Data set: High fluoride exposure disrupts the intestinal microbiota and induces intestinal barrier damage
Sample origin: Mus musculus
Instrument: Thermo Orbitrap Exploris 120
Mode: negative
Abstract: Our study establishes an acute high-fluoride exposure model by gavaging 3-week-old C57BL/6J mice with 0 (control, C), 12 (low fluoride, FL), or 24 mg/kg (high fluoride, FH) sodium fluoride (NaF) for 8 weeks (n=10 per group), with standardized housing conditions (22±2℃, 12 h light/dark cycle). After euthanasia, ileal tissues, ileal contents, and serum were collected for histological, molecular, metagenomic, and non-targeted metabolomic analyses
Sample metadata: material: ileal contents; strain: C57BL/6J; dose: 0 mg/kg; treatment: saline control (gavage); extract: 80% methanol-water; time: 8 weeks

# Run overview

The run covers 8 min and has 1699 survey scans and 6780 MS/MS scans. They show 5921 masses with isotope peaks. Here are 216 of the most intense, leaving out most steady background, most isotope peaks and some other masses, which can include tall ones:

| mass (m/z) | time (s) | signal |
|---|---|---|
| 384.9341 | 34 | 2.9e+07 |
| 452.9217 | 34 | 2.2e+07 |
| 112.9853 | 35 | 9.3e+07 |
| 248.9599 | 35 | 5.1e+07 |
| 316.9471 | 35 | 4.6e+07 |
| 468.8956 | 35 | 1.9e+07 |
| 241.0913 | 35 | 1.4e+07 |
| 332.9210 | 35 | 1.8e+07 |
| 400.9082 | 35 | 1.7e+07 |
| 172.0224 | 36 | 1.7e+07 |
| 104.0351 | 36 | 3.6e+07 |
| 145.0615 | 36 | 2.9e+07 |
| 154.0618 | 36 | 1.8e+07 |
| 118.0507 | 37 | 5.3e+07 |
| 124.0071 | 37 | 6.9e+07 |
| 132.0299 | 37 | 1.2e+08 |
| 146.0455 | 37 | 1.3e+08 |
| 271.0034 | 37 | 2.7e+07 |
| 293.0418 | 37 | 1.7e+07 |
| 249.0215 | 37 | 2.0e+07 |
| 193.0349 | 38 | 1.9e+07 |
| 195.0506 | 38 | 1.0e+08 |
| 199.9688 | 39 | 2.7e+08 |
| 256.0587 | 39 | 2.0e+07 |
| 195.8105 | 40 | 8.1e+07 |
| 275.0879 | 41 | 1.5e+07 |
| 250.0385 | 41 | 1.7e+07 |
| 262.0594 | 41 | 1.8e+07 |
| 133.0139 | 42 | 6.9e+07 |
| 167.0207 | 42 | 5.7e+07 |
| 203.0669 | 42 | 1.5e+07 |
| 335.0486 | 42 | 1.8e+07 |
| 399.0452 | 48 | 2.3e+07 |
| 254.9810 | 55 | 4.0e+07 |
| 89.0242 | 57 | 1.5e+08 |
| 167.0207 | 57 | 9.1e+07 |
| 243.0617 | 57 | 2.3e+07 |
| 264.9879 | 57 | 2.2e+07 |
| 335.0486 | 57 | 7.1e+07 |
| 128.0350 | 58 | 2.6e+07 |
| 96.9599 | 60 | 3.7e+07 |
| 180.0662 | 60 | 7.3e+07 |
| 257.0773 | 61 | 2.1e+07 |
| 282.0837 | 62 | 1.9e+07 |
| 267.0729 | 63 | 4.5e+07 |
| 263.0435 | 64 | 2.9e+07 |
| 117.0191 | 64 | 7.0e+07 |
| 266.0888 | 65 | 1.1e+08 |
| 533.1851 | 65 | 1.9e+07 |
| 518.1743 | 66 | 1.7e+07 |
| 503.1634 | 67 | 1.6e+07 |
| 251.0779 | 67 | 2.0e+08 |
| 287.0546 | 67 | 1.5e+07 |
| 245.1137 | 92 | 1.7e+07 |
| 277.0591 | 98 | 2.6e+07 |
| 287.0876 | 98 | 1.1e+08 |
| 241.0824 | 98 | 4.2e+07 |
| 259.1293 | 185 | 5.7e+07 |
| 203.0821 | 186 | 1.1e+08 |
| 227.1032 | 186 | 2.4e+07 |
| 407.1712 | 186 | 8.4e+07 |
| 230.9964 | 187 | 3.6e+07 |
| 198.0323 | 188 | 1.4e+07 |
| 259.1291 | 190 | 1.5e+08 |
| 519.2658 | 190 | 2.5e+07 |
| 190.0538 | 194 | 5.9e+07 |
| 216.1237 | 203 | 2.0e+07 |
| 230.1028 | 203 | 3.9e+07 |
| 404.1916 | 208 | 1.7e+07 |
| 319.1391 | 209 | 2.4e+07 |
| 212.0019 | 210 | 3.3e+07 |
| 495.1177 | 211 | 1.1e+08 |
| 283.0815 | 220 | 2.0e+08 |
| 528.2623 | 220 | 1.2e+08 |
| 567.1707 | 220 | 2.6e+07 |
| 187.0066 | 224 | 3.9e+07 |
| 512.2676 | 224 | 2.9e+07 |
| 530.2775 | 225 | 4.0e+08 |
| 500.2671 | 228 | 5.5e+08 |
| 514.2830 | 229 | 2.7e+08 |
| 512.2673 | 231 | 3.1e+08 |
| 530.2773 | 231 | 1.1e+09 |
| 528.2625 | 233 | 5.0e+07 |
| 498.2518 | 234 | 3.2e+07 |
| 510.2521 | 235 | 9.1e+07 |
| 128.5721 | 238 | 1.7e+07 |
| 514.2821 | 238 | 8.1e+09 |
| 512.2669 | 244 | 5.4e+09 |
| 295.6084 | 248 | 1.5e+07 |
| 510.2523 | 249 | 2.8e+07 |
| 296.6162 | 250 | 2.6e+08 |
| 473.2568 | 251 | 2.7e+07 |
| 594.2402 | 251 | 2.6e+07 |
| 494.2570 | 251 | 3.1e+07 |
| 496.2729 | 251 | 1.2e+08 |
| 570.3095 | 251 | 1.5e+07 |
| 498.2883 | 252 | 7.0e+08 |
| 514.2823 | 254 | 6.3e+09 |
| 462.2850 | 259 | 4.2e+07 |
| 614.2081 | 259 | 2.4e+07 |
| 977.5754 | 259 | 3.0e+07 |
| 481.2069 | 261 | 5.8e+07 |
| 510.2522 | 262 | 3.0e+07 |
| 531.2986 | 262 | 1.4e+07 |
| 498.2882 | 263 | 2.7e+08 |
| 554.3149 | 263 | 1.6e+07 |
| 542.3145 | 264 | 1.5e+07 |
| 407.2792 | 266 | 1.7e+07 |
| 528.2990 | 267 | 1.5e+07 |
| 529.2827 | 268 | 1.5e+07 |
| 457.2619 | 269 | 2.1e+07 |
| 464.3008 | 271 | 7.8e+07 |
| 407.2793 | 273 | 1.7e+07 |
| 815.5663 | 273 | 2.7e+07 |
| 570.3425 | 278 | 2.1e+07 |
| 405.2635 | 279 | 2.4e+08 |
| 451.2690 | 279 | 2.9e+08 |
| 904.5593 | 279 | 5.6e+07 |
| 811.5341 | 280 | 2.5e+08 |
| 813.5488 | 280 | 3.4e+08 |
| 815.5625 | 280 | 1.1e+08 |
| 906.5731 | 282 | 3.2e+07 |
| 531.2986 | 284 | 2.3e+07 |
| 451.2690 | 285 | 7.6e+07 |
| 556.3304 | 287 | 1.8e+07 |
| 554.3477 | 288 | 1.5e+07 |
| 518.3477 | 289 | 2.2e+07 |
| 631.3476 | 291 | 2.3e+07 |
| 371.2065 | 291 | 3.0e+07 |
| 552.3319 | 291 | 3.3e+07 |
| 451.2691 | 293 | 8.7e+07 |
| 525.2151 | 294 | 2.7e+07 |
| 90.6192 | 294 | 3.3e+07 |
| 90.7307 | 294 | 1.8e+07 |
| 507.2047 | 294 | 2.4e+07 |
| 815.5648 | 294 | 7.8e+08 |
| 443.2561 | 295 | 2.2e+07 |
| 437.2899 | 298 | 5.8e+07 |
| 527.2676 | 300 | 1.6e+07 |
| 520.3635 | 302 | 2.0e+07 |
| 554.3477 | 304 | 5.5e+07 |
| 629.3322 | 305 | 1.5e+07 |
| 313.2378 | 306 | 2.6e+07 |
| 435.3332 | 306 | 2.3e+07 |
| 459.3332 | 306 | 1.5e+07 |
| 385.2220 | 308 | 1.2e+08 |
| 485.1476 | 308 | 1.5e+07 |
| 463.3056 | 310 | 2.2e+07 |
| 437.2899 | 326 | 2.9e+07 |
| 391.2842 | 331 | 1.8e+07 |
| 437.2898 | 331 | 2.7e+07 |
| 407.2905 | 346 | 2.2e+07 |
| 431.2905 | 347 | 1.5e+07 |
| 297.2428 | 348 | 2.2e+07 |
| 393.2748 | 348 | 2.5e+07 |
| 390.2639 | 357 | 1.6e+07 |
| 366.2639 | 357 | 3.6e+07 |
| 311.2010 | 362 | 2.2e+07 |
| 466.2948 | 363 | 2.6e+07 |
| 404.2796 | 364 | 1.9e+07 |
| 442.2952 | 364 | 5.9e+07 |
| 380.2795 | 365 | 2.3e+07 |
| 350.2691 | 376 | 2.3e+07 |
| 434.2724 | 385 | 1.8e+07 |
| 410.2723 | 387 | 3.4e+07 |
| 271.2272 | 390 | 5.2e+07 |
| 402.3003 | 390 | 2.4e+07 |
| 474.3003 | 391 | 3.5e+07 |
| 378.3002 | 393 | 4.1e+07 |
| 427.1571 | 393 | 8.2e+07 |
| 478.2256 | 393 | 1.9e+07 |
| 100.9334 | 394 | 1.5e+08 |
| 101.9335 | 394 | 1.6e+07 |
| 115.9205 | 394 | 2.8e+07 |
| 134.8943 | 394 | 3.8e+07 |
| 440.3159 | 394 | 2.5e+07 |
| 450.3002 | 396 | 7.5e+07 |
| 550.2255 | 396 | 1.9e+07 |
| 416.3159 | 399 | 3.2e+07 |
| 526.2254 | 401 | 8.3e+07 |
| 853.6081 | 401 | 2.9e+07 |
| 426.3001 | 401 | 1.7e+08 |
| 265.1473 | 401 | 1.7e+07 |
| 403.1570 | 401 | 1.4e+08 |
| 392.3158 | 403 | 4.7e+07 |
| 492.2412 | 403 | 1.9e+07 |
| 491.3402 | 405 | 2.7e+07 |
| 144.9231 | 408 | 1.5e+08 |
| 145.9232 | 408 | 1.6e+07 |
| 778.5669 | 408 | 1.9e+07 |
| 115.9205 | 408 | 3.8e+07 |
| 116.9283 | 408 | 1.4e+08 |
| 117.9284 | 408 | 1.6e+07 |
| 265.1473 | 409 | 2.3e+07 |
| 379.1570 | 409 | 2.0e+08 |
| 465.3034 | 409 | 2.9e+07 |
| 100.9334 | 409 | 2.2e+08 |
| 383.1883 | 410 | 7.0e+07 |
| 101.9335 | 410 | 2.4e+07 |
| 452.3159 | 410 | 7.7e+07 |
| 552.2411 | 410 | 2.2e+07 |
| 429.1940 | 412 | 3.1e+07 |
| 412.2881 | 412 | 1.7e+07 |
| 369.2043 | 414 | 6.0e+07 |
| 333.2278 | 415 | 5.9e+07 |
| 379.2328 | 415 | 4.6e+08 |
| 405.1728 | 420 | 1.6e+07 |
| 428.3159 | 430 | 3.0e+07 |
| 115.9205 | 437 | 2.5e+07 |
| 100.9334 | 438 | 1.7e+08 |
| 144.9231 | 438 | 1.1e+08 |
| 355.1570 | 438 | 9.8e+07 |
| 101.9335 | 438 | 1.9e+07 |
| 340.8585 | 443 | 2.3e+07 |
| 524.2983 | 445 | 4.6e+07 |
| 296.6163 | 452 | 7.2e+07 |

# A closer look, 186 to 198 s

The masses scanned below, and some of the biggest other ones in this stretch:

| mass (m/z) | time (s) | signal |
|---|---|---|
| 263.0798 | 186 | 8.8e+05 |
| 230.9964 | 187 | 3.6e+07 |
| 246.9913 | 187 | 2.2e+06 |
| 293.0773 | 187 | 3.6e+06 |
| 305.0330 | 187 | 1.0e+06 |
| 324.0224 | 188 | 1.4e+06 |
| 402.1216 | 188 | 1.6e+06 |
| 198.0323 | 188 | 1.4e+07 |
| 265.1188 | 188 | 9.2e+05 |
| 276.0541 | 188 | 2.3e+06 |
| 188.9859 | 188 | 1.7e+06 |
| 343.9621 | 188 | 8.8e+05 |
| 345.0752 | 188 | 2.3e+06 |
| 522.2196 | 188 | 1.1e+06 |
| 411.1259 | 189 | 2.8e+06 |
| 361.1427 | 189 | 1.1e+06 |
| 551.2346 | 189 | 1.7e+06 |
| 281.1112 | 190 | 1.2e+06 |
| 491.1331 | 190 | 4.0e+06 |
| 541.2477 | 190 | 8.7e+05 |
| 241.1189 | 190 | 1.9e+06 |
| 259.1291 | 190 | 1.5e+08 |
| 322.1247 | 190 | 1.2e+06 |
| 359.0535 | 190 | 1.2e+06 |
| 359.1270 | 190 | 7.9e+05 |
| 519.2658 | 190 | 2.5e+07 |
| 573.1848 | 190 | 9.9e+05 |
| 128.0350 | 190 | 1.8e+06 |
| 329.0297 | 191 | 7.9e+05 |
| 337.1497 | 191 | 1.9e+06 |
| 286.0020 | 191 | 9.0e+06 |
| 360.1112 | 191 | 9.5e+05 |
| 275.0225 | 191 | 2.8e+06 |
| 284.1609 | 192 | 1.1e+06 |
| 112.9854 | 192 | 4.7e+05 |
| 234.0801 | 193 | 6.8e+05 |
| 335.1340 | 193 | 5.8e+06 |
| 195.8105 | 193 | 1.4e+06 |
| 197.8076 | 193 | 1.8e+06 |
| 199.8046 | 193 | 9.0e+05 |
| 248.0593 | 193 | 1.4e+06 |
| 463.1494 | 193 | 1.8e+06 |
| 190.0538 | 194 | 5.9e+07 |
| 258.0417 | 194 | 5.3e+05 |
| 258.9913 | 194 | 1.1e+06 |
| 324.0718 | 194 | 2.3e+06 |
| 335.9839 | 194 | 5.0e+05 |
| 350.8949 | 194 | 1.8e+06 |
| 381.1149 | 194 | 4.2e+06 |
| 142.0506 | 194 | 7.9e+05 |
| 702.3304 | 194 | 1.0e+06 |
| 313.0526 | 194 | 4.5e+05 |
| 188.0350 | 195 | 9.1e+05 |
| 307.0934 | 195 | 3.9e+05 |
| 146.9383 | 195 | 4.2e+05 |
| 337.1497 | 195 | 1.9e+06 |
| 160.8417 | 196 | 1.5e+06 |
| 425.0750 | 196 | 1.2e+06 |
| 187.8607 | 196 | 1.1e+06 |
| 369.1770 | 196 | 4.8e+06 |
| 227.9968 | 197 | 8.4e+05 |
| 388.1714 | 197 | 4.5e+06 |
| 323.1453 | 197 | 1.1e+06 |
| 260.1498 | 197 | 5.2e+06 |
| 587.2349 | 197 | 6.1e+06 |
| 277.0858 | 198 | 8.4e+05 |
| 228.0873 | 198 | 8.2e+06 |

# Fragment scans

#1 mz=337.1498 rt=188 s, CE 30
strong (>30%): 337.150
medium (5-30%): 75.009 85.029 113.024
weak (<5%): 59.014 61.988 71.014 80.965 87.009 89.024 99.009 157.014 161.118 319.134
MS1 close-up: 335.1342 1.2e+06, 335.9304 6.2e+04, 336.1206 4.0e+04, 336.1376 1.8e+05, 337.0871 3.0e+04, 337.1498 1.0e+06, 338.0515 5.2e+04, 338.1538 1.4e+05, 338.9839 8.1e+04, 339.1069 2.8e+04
Assigned product ions: 157.014 C6H5O5-, 113.024 C5H5O3-, 85.029 C4H5O2-, 75.009 C2H3O3-. Composition C14H25O9-; not identified further. Confidence 1.00.

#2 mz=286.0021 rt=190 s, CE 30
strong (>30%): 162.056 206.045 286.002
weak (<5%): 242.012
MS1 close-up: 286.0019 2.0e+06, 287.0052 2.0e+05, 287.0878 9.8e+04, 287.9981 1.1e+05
Assigned product ions: 206.045 C10H8NO4-, 162.056 C9H8NO2-. Likely formula C10H9NO7S ([M-H]-, ion C10H8NO7S-). Confidence 1.00.

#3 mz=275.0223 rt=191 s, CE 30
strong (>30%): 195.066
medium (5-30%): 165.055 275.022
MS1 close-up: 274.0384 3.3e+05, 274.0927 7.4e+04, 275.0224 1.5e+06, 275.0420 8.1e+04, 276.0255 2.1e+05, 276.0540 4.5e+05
Assigned product ions: 195.066 C10H11O4-, 165.055 C9H9O3-. Likely formula C10H12O7S ([M-H]-, ion C10H11O7S-). Confidence 1.00.
Chance of each structure for C10H12O7S [M-H]-:
COc1cc(C(=O)CCO)ccc1OS(=O)(=O)O (in silico), p=0.17
other, p=0.83

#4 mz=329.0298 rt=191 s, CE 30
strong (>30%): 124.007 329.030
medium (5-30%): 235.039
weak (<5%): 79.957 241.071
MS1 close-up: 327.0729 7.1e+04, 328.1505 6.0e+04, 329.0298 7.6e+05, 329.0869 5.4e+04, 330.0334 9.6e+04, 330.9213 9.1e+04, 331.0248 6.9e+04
Peaks explained: 235.039 C7H11N2O5S-, 124.007 C2H6NO3S-. Likely formula C9H18N2O5S3 ([M-H]-, ion C9H17N2O5S3-). Confidence 0.83. Likely class: Carboxylic acids and derivatives.
Chance of each structure for C9H18N2O5S3 [M-H]-:
CSCSCC(NC(C)=O)C(=O)NCCS(=O)(=O)O, p=0.48
other, p=0.52

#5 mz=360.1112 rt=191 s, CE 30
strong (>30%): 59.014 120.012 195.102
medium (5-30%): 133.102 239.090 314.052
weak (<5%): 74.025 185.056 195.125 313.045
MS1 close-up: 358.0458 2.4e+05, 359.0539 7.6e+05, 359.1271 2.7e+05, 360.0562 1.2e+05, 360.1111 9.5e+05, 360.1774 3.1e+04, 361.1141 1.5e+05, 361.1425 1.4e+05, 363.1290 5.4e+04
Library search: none. Ranked ion formulas (unconfirmed): C15H22NO7S- 0.43.

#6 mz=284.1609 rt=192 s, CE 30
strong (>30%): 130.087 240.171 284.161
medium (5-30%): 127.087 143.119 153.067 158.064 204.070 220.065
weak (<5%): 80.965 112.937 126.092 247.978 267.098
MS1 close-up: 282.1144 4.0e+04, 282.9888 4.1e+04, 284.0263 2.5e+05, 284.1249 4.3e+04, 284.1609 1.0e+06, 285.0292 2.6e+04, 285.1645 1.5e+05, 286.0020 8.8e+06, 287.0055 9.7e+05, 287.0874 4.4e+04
Assigned ions: 240.171 C12H22N3O2-, 130.087 C6H12NO2-. Likely formula C13H23N3O4 ([M-H]-, ion C13H22N3O4-). Confidence 0.99.
Chance of each structure for C13H23N3O4 [M-H]-:
Pro-Gly-Ile, CCC(C)C(NC(=O)CNC(=O)C1CCCN1)C(=O)O, p=0.18
other, p=0.82

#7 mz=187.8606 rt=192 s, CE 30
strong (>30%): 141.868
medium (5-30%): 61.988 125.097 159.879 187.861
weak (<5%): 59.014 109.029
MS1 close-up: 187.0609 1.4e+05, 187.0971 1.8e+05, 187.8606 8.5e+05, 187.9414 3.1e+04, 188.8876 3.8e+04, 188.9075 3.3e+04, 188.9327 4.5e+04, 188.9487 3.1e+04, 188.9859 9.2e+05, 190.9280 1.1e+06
Reads as inorganic or metal-containing ion. Confidence 0.80.

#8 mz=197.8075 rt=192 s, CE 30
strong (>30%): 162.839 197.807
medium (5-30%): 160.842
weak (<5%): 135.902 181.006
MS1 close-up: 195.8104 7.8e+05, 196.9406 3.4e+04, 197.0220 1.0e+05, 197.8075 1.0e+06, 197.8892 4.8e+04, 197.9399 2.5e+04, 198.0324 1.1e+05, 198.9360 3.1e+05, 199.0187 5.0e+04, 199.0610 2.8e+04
Reads as inorganic or metal-containing ion. Confidence 0.80.

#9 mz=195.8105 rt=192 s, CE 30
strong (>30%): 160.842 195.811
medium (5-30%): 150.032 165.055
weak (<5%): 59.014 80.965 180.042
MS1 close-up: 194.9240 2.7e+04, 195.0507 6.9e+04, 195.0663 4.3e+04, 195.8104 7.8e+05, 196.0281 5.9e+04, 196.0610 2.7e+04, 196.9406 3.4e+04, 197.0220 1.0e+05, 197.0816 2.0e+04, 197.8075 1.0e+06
Reads as inorganic or metal-containing ion. A better scan would help confirm this. Confidence 0.78.

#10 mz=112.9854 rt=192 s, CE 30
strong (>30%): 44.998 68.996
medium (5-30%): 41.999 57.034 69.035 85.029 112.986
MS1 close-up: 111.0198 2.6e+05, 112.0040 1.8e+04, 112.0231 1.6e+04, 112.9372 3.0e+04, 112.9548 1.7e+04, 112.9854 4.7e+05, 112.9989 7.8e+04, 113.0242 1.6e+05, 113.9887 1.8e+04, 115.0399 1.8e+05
Likely formula C2HF3O2 ([M-H]-, ion C2F3O2-). Much of the strong signal is not assigned to this ion.

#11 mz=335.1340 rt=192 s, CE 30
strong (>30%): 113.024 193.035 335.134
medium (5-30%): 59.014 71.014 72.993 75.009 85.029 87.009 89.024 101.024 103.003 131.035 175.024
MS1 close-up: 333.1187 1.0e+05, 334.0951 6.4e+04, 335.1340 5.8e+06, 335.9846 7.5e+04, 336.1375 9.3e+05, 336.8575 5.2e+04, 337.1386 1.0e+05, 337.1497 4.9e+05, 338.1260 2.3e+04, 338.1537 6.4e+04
Likely formula C14H24O9 ([M-H]-, ion C14H23O9-). Confidence 0.96.

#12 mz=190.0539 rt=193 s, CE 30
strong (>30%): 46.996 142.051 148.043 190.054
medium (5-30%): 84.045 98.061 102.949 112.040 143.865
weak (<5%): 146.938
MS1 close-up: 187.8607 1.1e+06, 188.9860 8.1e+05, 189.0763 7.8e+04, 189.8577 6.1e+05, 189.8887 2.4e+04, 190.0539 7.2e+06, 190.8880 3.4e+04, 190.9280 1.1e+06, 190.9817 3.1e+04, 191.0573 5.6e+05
Assigned product ions: 148.043 C5H10NO2S-, 142.051 C6H8NO3-, 112.040 C5H6NO2-, 98.061 C5H8NO-, 84.045 C4H6NO-, 46.996 CH3S-. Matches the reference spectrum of N-acetyl-dl-methionine. Formula C7H13NO3S, ion [M-H]-, structure CSCCC(NC(C)=O)C(=O)O.

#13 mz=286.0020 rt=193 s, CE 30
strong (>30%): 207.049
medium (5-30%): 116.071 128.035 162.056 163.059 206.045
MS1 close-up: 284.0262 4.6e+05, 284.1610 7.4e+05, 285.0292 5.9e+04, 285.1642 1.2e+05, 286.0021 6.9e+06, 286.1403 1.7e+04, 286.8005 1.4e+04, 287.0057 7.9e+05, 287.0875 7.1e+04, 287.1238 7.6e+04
Composition C10H8NO7S-; not identified further. Another ion of the same compound would help confirm this. Much of the strong signal is not assigned to this ion.

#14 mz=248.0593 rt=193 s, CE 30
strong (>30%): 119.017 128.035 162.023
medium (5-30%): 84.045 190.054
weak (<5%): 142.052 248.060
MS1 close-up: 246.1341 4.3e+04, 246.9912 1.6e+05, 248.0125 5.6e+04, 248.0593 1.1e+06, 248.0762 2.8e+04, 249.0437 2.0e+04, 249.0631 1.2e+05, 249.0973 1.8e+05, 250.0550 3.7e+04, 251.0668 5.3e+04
Fragment formulas: 190.054 C7H12NO3S-, 162.023 C5H8NO3S-, 128.035 C5H6NO3-, 119.017 C4H7O2S-. Composition C9H14NO5S-; not identified further. Confidence 1.00.

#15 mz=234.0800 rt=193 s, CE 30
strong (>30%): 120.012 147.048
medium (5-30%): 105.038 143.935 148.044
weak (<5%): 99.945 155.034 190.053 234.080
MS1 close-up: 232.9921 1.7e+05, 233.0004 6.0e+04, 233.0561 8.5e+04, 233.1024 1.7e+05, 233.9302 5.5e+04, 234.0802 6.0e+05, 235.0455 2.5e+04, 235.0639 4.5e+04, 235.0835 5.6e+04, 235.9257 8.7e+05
Likely formula C9H17NO4S ([M-H]-, ion C9H16NO4S-). Confidence 0.99.

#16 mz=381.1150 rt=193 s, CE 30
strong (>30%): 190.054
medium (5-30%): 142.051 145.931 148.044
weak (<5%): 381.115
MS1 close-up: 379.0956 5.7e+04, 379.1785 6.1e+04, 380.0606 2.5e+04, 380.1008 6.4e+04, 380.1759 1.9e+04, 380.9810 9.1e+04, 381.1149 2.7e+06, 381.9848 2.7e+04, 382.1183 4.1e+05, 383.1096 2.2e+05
Comes out with scan 12, and the two masses fit one molecule, C7H13NO3S, as [M-H]- there and [2M-H]- here. The ion is then C14H25N2O6S2-.

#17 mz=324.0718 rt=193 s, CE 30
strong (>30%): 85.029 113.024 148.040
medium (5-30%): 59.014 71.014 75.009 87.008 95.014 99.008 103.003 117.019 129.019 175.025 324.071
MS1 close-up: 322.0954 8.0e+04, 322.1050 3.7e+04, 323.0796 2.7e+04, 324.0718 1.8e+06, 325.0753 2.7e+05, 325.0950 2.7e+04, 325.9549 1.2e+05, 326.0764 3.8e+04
Assigned product ions: 148.040 C8H6NO2-, 113.024 C5H5O3-. Likely formula C14H15NO8 ([M-H]-, ion C14H14NO8-). Confidence 0.99.

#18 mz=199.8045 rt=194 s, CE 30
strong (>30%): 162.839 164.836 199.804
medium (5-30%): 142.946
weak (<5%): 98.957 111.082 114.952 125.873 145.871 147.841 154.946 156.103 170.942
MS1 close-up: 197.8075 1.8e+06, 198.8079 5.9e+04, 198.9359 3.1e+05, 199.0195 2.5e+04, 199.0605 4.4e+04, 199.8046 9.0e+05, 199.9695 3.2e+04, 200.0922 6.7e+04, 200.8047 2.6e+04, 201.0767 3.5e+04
Reads as inorganic or metal-containing ion. Confidence 0.80.

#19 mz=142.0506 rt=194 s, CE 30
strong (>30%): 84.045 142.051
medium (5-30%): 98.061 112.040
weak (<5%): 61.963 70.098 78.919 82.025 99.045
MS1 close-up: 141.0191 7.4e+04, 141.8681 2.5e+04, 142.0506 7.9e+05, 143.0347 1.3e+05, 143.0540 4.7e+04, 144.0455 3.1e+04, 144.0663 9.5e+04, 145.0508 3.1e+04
Appears at about the same time as scan 12, which has this ion among its fragments, so it may be a piece broken off in the ion source. From this scan alone: Assigned ions: 112.040 C5H6NO2-, 84.045 C4H6NO-. Composition C6H8NO3-; not identified further. Confidence 1.00.

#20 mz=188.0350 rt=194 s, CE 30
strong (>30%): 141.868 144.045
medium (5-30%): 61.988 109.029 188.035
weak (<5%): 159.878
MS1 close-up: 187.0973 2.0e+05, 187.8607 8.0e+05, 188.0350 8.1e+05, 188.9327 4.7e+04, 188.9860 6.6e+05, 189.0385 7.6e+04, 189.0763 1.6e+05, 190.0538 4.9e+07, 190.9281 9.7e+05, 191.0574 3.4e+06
Likely formula C10H7NO3 ([M-H]-, ion C10H6NO3-). A better scan would help confirm this. Confidence 0.91. The spectrum may be mixed.
Chance of each structure for C10H7NO3 [M-H]-:
Kynurenic acid, O=C(O)c1cc(=O)c2ccccc2[nH]1, p=0.15
alpha-cyano-4-hydroxycinnamic acid, N#CC(=Cc1ccc(O)cc1)C(=O)O, p=0.06
2-cyano-3-(3-hydroxyphenyl)-2-propenoic acid, N#CC(=Cc1cccc(O)c1)C(=O)O, p=0.03
other, p=0.76

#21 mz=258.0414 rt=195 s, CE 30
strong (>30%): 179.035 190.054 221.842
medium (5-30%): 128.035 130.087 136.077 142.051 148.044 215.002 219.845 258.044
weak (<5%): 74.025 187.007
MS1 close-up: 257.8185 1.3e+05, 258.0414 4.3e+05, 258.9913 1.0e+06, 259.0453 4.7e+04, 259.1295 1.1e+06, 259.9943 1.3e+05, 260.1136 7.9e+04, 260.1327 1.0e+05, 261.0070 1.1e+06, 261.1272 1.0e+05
Appears at about the same time as scan 12, and together they fit one molecule, C7H13NO3S, as [M-H]- there and [M-H+HCOONa]- here. So this ion is probably C8H13NNaO5S-.

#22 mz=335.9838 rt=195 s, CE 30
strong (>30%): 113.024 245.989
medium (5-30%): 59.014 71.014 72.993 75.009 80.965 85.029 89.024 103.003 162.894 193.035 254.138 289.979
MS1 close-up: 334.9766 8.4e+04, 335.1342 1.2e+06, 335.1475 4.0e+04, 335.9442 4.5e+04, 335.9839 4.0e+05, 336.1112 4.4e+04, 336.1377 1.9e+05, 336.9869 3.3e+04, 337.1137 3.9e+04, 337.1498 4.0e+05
Assigned ions: 245.989 C7H4NO9-, 71.014 C3H3O2-. Best ion formula, uncertain: C9H6NO13-. Confidence 0.83.

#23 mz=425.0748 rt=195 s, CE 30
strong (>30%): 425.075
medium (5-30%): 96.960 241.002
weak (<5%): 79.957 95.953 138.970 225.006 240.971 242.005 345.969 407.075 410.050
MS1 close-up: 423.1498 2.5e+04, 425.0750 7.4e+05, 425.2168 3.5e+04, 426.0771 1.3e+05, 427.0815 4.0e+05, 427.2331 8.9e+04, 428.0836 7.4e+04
Assigned product ions: 241.002 C6H9O8S-, 225.006 C6H9O7S-, 138.970 C2H3O5S-, 96.960 HO4S-. Likely formula C15H22O12S ([M-H]-, ion C15H21O12S-). Confidence 0.98. Likely class: Organooxygen compounds.
Chance of each structure for C15H22O12S [M-H]-:
COc1cc(OC2OC(COS(=O)(=O)O)C(O)C(O)C2O)cc(OC)c1OC, p=0.31
other, p=0.69

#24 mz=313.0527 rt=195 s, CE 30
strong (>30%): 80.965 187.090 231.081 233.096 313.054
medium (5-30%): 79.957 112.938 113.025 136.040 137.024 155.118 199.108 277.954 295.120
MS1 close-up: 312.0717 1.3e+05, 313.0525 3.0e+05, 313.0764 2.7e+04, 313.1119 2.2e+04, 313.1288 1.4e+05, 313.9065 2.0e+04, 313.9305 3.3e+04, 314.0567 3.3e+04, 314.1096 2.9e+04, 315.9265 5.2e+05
Composition C9H17N2O6S2-; not identified further. Confidence 1.00.

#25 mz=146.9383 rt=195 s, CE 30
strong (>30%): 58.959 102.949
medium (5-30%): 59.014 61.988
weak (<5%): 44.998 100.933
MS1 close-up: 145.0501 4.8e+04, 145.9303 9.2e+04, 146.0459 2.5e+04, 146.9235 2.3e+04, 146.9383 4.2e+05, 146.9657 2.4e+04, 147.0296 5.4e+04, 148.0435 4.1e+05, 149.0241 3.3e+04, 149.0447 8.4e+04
Reads as iron adduct ion (FeC2H3O4-). Confidence 0.97.

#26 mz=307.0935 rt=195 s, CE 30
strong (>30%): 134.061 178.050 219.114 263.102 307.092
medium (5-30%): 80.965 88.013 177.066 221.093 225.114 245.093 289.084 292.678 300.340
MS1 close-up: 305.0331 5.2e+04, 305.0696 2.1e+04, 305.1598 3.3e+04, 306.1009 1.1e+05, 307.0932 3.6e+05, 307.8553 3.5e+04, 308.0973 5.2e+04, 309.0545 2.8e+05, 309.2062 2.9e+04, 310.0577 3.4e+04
Assigned product ions: 221.093 C11H13N2O3-, 219.114 C12H15N2O2-, 178.050 C9H8NO3-, 134.061 C8H8NO-. Tentatively 2-[(4-acetamidobenzoyl)amino]pentanedioic acid, CC(=O)Nc1ccc(C(=O)NC(CCC(=O)O)C(=O)O)cc1 (C14H16N2O6, [M-H]-). Confidence 0.57. Likely class: Carboxylic acids and derivatives.
Chance of each structure for C14H16N2O6 [M-H]-:
2-[(4-acetamidobenzoyl)amino]pentanedioic acid, CC(=O)Nc1ccc(C(=O)NC(CCC(=O)O)C(=O)O)cc1, p=0.57
2-[(3-acetamidobenzoyl)amino]pentanedioic acid, CC(=O)Nc1cccc(C(=O)NC(CCC(=O)O)C(=O)O)c1, p=0.08
other, p=0.35

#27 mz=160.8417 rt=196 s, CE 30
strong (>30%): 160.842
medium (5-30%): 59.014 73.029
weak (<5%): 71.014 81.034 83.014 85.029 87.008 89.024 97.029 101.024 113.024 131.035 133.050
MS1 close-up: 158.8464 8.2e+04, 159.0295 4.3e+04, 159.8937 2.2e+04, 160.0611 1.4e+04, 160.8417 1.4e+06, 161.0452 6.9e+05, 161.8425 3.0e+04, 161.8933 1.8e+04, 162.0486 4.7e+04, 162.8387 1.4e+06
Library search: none. No formula scored well.

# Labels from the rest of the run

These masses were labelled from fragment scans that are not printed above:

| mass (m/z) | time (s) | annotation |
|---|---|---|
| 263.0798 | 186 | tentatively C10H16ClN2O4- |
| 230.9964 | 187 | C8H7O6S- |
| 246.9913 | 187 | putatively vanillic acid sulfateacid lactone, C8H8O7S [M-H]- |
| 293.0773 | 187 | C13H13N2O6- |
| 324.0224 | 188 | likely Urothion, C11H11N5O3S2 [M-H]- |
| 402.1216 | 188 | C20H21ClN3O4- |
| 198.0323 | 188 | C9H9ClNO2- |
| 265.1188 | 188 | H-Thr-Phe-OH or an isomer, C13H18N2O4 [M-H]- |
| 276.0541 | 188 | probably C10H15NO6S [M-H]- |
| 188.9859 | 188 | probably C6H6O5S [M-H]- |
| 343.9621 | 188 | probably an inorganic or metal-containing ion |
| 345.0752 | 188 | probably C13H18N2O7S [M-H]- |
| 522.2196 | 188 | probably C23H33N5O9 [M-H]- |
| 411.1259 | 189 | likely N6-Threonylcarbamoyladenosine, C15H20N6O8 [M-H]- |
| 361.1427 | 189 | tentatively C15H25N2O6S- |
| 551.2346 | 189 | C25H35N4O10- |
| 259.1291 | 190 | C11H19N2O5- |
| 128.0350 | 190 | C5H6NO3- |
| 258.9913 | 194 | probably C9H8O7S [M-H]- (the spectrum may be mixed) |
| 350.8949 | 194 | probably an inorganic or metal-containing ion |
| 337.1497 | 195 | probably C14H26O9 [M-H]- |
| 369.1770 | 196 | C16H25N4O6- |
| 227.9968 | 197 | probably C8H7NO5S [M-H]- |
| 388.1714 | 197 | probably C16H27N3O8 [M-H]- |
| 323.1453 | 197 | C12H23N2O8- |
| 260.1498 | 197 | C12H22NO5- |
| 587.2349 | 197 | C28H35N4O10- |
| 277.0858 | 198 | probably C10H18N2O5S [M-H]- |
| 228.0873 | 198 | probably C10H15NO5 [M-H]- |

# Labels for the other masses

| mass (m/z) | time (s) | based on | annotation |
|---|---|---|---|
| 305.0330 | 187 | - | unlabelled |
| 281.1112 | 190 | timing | probably [M+Na-2H]- of the molecule that gives 259.1291 (C11H20N2O5) |
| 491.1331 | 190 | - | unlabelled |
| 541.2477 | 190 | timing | probably [2M+Na-2H]- of the molecule that gives 259.1291 (C11H20N2O5) |
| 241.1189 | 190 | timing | probably [M-H-H2O]- of the molecule that gives 259.1291 (C11H20N2O5) |
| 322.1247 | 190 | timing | probably [M+NO3]- of the molecule that gives 259.1291 (C11H20N2O5) |
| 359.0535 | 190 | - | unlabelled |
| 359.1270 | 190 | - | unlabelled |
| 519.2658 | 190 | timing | probably [2M-H]- of the molecule that gives 259.1291 (C11H20N2O5) |
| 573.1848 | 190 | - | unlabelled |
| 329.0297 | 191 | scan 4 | probably C9H18N2O5S3 [M-H]- |
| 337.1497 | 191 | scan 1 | C14H25O9- |
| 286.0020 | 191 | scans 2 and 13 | probably C10H9NO7S [M-H]- |
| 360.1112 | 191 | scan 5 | unlabelled |
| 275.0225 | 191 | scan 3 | probably C10H12O7S [M-H]- |
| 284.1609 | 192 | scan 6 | probably C13H23N3O4 [M-H]- |
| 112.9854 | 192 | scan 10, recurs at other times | probably C2HF3O2 [M-H]- (the spectrum may be mixed) (perhaps background, or a peak's tail) |
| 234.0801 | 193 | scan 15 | probably C9H17NO4S [M-H]- |
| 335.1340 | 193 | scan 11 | probably C14H24O9 [M-H]- |
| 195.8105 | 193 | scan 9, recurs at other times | probably an inorganic or metal-containing ion (perhaps background, or a peak's tail) |
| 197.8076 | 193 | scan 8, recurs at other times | probably an inorganic or metal-containing ion (perhaps background, or a peak's tail) |
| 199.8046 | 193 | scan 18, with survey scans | probably an isotope peak of 197.8076 |
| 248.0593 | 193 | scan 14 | C9H14NO5S- |
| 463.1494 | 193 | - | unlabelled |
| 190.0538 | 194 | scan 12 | putatively N-acetyl-dl-methionine, C7H13NO3S [M-H]- |
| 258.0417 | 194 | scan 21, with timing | probably [M-H+HCOONa]- of the molecule that gives 190.0538 (putatively N-acetyl-dl-methionine) |
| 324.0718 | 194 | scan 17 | probably C14H15NO8 [M-H]- |
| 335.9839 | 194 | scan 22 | tentatively C9H6NO13- |
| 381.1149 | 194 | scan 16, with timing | probably [2M-H]- of the molecule that gives 190.0538 (putatively N-acetyl-dl-methionine) |
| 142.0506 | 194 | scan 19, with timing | C6H8NO3-, probably an in-source fragment of the molecule that gives 190.0538 (putatively N-acetyl-dl-methionine) |
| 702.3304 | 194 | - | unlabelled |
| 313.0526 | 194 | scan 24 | C9H17N2O6S2- |
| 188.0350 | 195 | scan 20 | probably C10H7NO3 [M-H]- (the spectrum may be mixed) |
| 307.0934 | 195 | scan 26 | tentatively 2-[(4-acetamidobenzoyl)amino]pentanedioic acid, C14H16N2O6 [M-H]- |
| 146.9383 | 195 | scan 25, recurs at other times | probably an iron adduct ion (perhaps background, or a peak's tail) |
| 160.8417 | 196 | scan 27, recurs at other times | unlabelled (perhaps background, or a peak's tail) |
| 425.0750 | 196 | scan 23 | probably C15H22O12S [M-H]- |
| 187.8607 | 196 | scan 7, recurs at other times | probably an inorganic or metal-containing ion (perhaps background, or a peak's tail) |

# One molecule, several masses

- At 190 s, 6 masses probably come from one molecule, C11H20N2O5: 259.1291 [M-H]-, 322.1247 [M+NO3]-, 281.1112 [M+Na-2H]-, 241.1189 [M-H-H2O]-, 519.2658 [2M-H]- and 541.2477 [2M+Na-2H]-.
- At 194 s, 4 masses probably come from one molecule, putatively N-acetyl-dl-methionine (C7H13NO3S): 190.0538 [M-H]-, 258.0417 [M-H+HCOONa]-, 381.1149 [2M-H]- and 142.0506 fragment.